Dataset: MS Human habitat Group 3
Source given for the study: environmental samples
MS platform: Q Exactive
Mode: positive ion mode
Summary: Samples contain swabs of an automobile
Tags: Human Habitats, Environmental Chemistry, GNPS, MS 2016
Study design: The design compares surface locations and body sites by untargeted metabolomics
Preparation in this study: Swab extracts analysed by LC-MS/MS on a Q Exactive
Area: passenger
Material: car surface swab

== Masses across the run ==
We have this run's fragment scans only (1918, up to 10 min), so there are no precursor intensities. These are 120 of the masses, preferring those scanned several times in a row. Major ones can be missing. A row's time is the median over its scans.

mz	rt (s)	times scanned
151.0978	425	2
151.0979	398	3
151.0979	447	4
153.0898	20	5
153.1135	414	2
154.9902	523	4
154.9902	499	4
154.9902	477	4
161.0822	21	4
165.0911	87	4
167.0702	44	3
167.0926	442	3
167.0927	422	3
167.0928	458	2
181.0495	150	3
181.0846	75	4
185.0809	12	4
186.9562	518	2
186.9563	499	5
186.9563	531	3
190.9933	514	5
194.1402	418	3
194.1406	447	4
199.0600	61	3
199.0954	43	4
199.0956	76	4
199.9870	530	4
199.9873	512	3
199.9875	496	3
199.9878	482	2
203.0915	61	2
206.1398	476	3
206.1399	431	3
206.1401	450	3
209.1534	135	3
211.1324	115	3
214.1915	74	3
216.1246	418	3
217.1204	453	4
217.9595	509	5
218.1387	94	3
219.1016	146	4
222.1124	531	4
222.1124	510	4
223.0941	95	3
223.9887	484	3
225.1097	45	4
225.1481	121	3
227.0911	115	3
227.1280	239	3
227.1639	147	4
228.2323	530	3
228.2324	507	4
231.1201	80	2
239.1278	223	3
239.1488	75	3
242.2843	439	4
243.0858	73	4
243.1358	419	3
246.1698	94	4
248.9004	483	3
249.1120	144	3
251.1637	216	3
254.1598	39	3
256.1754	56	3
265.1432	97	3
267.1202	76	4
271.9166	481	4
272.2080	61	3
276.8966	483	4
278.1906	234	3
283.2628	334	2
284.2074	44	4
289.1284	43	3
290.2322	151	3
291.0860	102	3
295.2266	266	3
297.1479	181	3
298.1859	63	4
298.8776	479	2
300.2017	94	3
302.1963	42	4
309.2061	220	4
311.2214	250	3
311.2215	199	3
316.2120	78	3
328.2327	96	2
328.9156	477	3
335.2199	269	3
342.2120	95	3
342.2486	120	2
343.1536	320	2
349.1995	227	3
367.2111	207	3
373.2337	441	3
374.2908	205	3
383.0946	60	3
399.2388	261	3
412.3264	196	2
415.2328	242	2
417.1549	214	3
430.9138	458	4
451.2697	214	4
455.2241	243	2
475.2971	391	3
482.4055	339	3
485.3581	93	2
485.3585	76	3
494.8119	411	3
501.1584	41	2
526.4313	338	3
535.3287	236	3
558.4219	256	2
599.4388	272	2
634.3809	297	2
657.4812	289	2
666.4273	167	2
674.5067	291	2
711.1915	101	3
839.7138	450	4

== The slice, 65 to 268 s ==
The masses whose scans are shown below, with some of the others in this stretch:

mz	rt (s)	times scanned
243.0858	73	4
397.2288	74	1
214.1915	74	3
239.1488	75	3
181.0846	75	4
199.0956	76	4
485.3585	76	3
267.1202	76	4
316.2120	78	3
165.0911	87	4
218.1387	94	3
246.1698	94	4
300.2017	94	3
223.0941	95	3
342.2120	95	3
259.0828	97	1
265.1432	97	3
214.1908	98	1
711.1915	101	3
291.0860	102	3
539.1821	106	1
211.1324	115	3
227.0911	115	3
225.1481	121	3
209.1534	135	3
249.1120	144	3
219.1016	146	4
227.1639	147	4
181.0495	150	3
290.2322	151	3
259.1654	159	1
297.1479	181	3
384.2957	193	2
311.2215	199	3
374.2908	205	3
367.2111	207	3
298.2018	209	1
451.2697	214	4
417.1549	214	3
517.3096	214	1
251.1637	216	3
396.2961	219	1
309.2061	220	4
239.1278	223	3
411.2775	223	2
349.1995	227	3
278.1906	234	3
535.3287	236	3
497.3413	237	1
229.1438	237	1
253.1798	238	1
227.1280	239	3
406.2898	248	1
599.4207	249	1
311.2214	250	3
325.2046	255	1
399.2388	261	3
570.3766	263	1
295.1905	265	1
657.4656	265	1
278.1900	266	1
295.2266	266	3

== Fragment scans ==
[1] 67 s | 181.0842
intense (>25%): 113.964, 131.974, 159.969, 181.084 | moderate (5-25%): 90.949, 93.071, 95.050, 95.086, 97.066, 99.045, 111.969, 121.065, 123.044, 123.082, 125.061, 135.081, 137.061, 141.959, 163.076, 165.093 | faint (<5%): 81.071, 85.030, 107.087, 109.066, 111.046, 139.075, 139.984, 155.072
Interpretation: Best ion formula, uncertain: C8H14NaO3+. This spectrum alone may not be enough to confirm it. Some main peaks are unassigned, so the spectrum may be mixed.

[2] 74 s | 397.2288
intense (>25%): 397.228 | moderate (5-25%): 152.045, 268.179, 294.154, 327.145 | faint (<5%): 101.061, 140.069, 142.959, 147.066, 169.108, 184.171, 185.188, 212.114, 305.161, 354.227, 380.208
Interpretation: By mass alone: 169.108 C7H13N4O+, 152.045 C6H6N3O2+, 147.066 C6H11O4+.

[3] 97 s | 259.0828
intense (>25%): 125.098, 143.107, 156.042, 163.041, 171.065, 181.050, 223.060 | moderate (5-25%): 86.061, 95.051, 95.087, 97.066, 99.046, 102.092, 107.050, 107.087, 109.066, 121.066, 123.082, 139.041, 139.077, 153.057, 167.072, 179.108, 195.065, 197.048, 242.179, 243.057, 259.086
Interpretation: By mass alone: 143.107 C8H15O2+, 107.050 C7H7O+.

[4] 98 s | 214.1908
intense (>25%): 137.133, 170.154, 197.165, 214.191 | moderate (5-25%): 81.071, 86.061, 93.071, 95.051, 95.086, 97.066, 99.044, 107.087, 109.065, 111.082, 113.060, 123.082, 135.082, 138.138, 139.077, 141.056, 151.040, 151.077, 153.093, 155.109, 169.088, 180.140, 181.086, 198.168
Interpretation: Ion C11H24N3O+, likely [M+H]+ of C11H23N3O; structure open.
Candidates for C11H23N3O [M+H]+, with the chance of each: (5-amino-1,3,3-trimethylcyclohexyl)methylurea, CC1(C)CC(N)CC(C)(CNC(N)=O)C1: 0.23; [3-(aminomethyl)-3,5,5-trimethylcyclohexyl]urea, CC1(C)CC(NC(N)=O)CC(C)(CN)C1: 0.04; something else: 0.73
Peak assignments: 81.071 C6H9+ loss of C5H15N3O; 95.086 C7H11+ loss of C4H13N3O; 109.065 C7H9O+; 137.133 C10H17+ loss of CH7N3O; 170.154 C10H20NO+ loss of CH4N2; 197.165 C11H21N2O+ loss of NH3; 214.191 C11H24N3O+ (precursor)

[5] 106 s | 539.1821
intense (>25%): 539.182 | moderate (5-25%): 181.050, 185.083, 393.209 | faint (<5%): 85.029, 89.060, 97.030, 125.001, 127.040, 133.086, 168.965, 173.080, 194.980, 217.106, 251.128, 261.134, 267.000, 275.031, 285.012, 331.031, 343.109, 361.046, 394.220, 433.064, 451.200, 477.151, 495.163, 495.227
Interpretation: By mass alone: 89.060 C4H9O2+. Often a marker: 89.060 (polyethylene glycol unit); isomers are possible.

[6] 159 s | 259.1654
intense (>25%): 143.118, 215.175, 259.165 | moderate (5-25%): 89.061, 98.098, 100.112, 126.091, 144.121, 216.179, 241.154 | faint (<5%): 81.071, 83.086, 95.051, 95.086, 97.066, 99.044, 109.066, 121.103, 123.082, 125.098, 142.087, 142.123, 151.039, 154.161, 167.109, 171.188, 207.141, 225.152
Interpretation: Ion C12H23N2O4+, likely [M+H]+ of C12H22N2O4; structure open.
Peak assignments: 83.086 C6H11+ loss of C6H12N2O4; 95.086 C7H11+ loss of C5H12N2O4; 99.044 C5H7O2+ loss of C7H16N2O2; 100.112 C6H14N+ loss of C6H9NO4; 126.091 C7H12NO+ loss of C5H11NO3; 142.087 C7H12NO2+ loss of C5H11NO2; 142.123 C8H16NO+ loss of C4H7NO3; 143.118 C7H15N2O+ loss of C5H8O3; 215.175 C11H23N2O2+ loss of CO2; 241.154 C12H21N2O3+ loss of H2O; 259.165 C12H23N2O4+ (precursor)

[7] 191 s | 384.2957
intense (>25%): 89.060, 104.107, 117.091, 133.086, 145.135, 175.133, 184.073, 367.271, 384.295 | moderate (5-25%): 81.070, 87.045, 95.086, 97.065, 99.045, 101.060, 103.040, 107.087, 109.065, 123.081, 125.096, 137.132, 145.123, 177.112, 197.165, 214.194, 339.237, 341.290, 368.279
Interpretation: Mass differences fit NH3 to 367.271, HNCO to 341.290. By mass alone: 137.132 C10H17+, 125.096 C8H13O+, 123.081 C8H11O+, 117.091 C6H13O2+, 109.065 C7H9O+, 104.107 C5H14NO+, 103.040 C4H7O3+, 101.060 C5H9O2+, 99.045 C5H7O2+, 97.065 C6H9O+, 95.086 C7H11+, 89.060 C4H9O2+, 87.045 C4H7O2+, 81.070 C6H9+. Often a marker: 104.107 (choline), 89.060 (polyethylene glycol unit); isomers are possible.

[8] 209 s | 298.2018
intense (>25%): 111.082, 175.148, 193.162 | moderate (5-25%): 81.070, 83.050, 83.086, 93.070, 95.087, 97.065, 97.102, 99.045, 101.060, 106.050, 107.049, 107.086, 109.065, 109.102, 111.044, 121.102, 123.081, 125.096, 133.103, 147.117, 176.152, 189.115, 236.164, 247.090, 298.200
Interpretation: Best ion formula, uncertain: C16H28NO4+.
Peak assignments: 81.070 C6H9+; 83.050 C5H7O+; 83.086 C6H11+; 93.070 C7H9+; 97.065 C6H9O+; 97.102 C7H13+; 99.045 C5H7O2+ loss of C11H21NO2; 101.060 C5H9O2+ loss of C11H19NO2; 106.050 C3H8NO3+ loss of C13H20O; 107.049 C7H7O+ loss of C9H21NO3; 107.086 C8H11+ loss of C8H17NO4; 109.065 C7H9O+ loss of C9H19NO3; 109.102 C8H13+ loss of C8H15NO4; 111.044 C6H7O2+ loss of C10H21NO2; 121.102 C9H13+ loss of C7H15NO4; 123.081 C8H11O+ loss of C8H17NO3; 125.096 C8H13O+ loss of C8H15NO3; 147.117 C11H15+ loss of C5H13NO4; 175.148 C13H19+ loss of C3H9NO4; 236.164 C14H22NO2+ loss of C2H6O2; 298.200 C16H28NO4+ (precursor)

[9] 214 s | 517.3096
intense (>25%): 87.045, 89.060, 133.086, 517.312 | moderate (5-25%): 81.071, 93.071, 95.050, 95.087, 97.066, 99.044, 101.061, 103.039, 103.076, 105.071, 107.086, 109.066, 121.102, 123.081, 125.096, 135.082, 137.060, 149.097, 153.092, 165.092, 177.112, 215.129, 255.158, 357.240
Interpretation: By mass alone: 165.092 C10H13O2+, 137.060 C8H9O2+, 125.096 C8H13O+, 123.081 C8H11O+, 107.086 C8H11+, 103.076 C5H11O2+, 103.039 C4H7O3+, 99.044 C5H7O2+, 95.050 C6H7O+, 89.060 C4H9O2+, 87.045 C4H7O2+. Often a marker: 89.060 (polyethylene glycol unit); isomers are possible.

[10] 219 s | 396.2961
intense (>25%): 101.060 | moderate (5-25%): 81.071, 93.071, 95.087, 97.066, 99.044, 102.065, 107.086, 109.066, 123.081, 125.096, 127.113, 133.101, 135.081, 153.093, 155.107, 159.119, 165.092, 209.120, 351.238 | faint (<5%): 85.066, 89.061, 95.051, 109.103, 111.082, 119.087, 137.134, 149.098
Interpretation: Ion C19H42NO7+, likely [M+NH4]+ of C19H38O7; structure open.
Peak assignments: 81.071 C6H9+; 99.044 C5H7O2+; 101.060 C5H9O2+; 107.086 C8H11+; 123.081 C8H11O+; 125.096 C8H13O+; 135.081 C9H11O+; 155.107 C9H15O2+; 165.092 C10H13O2+; 351.238 C17H35O7+ loss of C2H7N

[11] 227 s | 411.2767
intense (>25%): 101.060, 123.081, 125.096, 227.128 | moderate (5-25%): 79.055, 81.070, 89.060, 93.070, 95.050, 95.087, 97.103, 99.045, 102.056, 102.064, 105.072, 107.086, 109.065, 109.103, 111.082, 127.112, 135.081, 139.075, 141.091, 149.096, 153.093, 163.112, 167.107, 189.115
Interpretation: By mass alone: 149.096 C10H13O+, 141.091 C8H13O2+, 135.081 C9H11O+, 127.112 C8H15O+, 125.096 C8H13O+, 123.081 C8H11O+, 109.065 C7H9O+, 107.086 C8H11+, 101.060 C5H9O2+, 99.045 C5H7O2+, 95.050 C6H7O+, 93.070 C7H9+, 89.060 C4H9O2+, 81.070 C6H9+, 79.055 C6H7+. Often a marker: 89.060 (polyethylene glycol unit); isomers are possible.

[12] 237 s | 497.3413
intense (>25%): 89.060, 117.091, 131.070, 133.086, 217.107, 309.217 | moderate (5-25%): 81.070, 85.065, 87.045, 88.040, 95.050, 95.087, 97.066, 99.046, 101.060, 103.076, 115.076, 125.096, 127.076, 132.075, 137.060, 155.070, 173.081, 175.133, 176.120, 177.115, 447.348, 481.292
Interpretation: By mass alone: 131.070 C6H11O3+, 127.076 C7H11O2+, 125.096 C8H13O+, 117.091 C6H13O2+, 115.076 C6H11O2+, 103.076 C5H11O2+, 101.060 C5H9O2+, 95.050 C6H7O+, 89.060 C4H9O2+, 88.040 C3H6NO2+, 87.045 C4H7O2+, 85.065 C5H9O+, 81.070 C6H9+. Often a marker: 89.060 (polyethylene glycol unit); isomers are possible.

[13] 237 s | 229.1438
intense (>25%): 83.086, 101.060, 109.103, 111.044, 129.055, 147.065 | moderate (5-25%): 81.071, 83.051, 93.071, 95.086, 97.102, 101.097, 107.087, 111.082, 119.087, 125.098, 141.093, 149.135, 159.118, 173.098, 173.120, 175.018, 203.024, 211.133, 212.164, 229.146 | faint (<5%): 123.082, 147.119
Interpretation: Ion C12H21O4+, likely [M+H]+ of C12H20O4; structure open.
Candidates for C12H20O4 [M+H]+, with the chance of each: 1,8-dioxacyclotetradecane-2,7-dione, O=C1CCCCC(=O)OCCCCCCO1: 0.10; 2-pentyl-1,3-dioxonane-4,9-dione, CCCCCC1OC(=O)CCCCC(=O)O1: 0.07; something else: 0.83
Peak assignments: 83.086 C6H11+ loss of C6H10O4; 93.071 C7H9+ loss of C5H12O4; 95.086 C7H11+ loss of C5H10O4; 97.102 C7H13+ loss of C5H8O4; 101.060 C5H9O2+ loss of C7H12O2; 101.097 C6H13O+ loss of C6H8O3; 111.044 C6H7O2+ loss of C6H14O2; 123.082 C8H11O+ loss of C4H10O3; 129.055 C6H9O3+ loss of C6H12O; 147.065 C6H11O4+ loss of C6H10; 211.133 C12H19O3+ loss of H2O; 229.146 C12H21O4+ (precursor)

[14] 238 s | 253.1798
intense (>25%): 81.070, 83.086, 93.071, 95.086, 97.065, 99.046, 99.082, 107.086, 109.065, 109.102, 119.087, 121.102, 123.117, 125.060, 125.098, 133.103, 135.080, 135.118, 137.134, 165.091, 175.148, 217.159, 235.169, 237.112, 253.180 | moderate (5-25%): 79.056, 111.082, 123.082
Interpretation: Ion C15H25O3+, likely [M+H]+ of C15H24O3; structure open.

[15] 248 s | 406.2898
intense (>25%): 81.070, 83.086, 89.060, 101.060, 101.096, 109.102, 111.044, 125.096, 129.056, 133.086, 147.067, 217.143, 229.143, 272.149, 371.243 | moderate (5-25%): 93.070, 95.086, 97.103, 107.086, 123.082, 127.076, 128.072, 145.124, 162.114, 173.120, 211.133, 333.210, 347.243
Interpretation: By mass alone: 147.067 C7H7N4+, 127.076 C7H11O2+, 125.096 C8H13O+, 111.044 C6H7O2+, 109.102 C8H13+, 107.086 C8H11+, 101.096 C6H13O+, 101.060 C5H9O2+, 95.086 C7H11+, 93.070 C7H9+, 89.060 C4H9O2+, 83.086 C6H11+, 81.070 C6H9+. Often a marker: 89.060 (polyethylene glycol unit); isomers are possible.

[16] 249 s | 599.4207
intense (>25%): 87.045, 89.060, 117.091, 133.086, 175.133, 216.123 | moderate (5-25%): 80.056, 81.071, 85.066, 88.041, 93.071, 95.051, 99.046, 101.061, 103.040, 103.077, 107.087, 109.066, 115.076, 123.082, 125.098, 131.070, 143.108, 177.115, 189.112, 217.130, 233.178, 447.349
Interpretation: By mass alone: 131.070 C6H11O3+, 117.091 C6H13O2+, 115.076 C6H11O2+, 89.060 C4H9O2+, 87.045 C4H7O2+. Often a marker: 89.060 (polyethylene glycol unit); isomers are possible.

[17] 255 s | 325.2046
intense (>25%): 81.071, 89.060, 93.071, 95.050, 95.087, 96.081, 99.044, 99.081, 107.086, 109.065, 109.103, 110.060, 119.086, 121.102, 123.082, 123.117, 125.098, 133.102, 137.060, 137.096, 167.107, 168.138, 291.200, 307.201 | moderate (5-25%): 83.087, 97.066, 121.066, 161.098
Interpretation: By mass alone: 137.096 C9H13O+, 123.117 C9H15+, 121.102 C9H13+, 119.086 C9H11+, 110.060 C6H8NO+, 109.065 C7H9O+, 107.086 C8H11+, 99.081 C6H11O+, 99.044 C5H7O2+, 96.081 C6H10N+, 95.050 C6H7O+, 89.060 C4H9O2+, 81.071 C6H9+. Often a marker: 89.060 (polyethylene glycol unit); isomers are possible.

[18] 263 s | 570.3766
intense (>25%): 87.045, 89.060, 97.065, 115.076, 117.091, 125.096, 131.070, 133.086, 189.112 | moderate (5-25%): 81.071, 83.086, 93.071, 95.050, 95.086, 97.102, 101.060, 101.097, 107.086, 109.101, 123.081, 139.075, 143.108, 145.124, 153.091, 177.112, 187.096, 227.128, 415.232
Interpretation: Formula candidates: C27H57NO9P+ 0.52. Top candidate: [M+H]+ of C27H56NO9P. If C27H57NO9P+: assigned product ions: 227.128 C12H19O4+, 189.112 C9H17O4+, 187.096 C9H15O4+, 177.112 C8H17O4+, 153.091 C9H13O2+, 139.075 C8H11O2+, 131.070 C6H11O3+, 125.096 C8H13O+, 123.081 C8H11O+, 117.091 C6H13O2+, 115.076 C6H11O2+, 109.101 C8H13+, 107.086 C8H11+, 101.097 C6H13O+, 101.060 C5H9O2+, 97.102 C7H13+, 97.065 C6H9O+, 95.086 C7H11+, 95.050 C6H7O+, 93.071 C7H9+, 89.060 C4H9O2+, 87.045 C4H7O2+, 83.086 C6H11+, 81.071 C6H9+.

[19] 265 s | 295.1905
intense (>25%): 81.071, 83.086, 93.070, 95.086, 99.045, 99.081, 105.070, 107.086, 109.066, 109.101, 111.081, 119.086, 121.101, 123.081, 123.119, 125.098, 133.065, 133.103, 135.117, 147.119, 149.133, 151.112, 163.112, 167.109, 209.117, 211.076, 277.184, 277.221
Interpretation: Ion C17H27O4+, likely [M+H]+ of C17H26O4; structure open.
Peak assignments: 81.071 C6H9+; 83.086 C6H11+; 93.070 C7H9+; 95.086 C7H11+; 99.045 C5H7O2+ loss of C12H20O2; 99.081 C6H11O+ loss of C11H16O3; 105.070 C8H9+ loss of C9H18O4; 107.086 C8H11+ loss of C9H16O4; 109.101 C8H13+ loss of C9H14O4; 111.081 C7H11O+ loss of C10H16O3; 119.086 C9H11+ loss of C8H16O4; 121.101 C9H13+ loss of C8H14O4; 123.081 C8H11O+ loss of C9H16O3; 133.065 C9H9O+ loss of C8H18O3; 135.117 C10H15+ loss of C7H12O4; 149.133 C11H17+ loss of C6H10O4; 151.112 C10H15O+ loss of C7H12O3; 163.112 C11H15O+ loss of C6H12O3; 209.117 C12H17O3+ loss of C5H10O

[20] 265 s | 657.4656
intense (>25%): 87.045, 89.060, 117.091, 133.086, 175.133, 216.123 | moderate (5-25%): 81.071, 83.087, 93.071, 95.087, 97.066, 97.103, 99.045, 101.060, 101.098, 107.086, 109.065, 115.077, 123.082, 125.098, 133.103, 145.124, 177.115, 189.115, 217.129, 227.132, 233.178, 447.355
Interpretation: By mass alone: 117.091 C6H13O2+, 109.065 C7H9O+, 107.086 C8H11+, 101.060 C5H9O2+, 89.060 C4H9O2+, 87.045 C4H7O2+. Often a marker: 89.060 (polyethylene glycol unit); isomers are possible.

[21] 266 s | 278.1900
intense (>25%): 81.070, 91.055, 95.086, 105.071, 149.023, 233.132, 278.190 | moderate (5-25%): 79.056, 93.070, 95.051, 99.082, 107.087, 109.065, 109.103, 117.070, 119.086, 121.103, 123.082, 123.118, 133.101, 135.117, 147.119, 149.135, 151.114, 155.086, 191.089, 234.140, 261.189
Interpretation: Ion formula C20H24N+; adduct and structure open.

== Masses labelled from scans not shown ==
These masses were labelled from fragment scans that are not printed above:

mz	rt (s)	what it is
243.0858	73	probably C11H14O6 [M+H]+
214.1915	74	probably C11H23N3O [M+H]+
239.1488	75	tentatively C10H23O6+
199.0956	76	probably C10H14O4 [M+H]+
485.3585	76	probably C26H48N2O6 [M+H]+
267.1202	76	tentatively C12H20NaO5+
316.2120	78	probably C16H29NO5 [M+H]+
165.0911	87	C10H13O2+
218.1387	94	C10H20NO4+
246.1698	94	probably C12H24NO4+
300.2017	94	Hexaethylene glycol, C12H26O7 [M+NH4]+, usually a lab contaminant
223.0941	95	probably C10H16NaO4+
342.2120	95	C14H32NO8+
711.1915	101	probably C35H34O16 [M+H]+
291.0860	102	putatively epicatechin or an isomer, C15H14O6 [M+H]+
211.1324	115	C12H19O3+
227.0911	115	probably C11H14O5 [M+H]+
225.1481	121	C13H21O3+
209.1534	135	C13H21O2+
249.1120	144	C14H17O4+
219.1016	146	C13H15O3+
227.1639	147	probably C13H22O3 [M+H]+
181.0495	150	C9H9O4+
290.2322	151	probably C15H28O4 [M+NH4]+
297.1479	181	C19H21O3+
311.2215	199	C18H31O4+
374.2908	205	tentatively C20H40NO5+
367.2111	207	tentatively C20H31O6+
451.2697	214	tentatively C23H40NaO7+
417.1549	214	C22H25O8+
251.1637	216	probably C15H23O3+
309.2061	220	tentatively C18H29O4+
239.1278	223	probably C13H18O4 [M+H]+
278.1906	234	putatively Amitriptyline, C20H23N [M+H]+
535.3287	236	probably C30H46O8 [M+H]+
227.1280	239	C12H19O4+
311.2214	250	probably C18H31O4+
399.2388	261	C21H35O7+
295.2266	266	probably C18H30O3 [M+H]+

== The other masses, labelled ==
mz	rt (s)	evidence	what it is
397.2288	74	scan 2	unknown
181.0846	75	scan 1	tentatively C8H14NaO3+ (the spectrum may be mixed)
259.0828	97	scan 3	unknown
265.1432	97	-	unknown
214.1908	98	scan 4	probably C11H23N3O [M+H]+
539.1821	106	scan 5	unknown
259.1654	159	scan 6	probably C12H22N2O4 [M+H]+
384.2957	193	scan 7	unknown
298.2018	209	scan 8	tentatively C16H28NO4+
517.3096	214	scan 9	unknown
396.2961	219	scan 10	probably C19H38O7 [M+NH4]+
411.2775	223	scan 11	unknown
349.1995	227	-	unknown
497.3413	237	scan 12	unknown
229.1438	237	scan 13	probably C12H20O4 [M+H]+
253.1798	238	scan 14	probably C15H24O3 [M+H]+
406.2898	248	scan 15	unknown
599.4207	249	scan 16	unknown
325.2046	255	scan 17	unknown
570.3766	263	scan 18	unknown
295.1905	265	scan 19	probably C17H26O4 [M+H]+
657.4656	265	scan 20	unknown
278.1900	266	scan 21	probably C20H24N+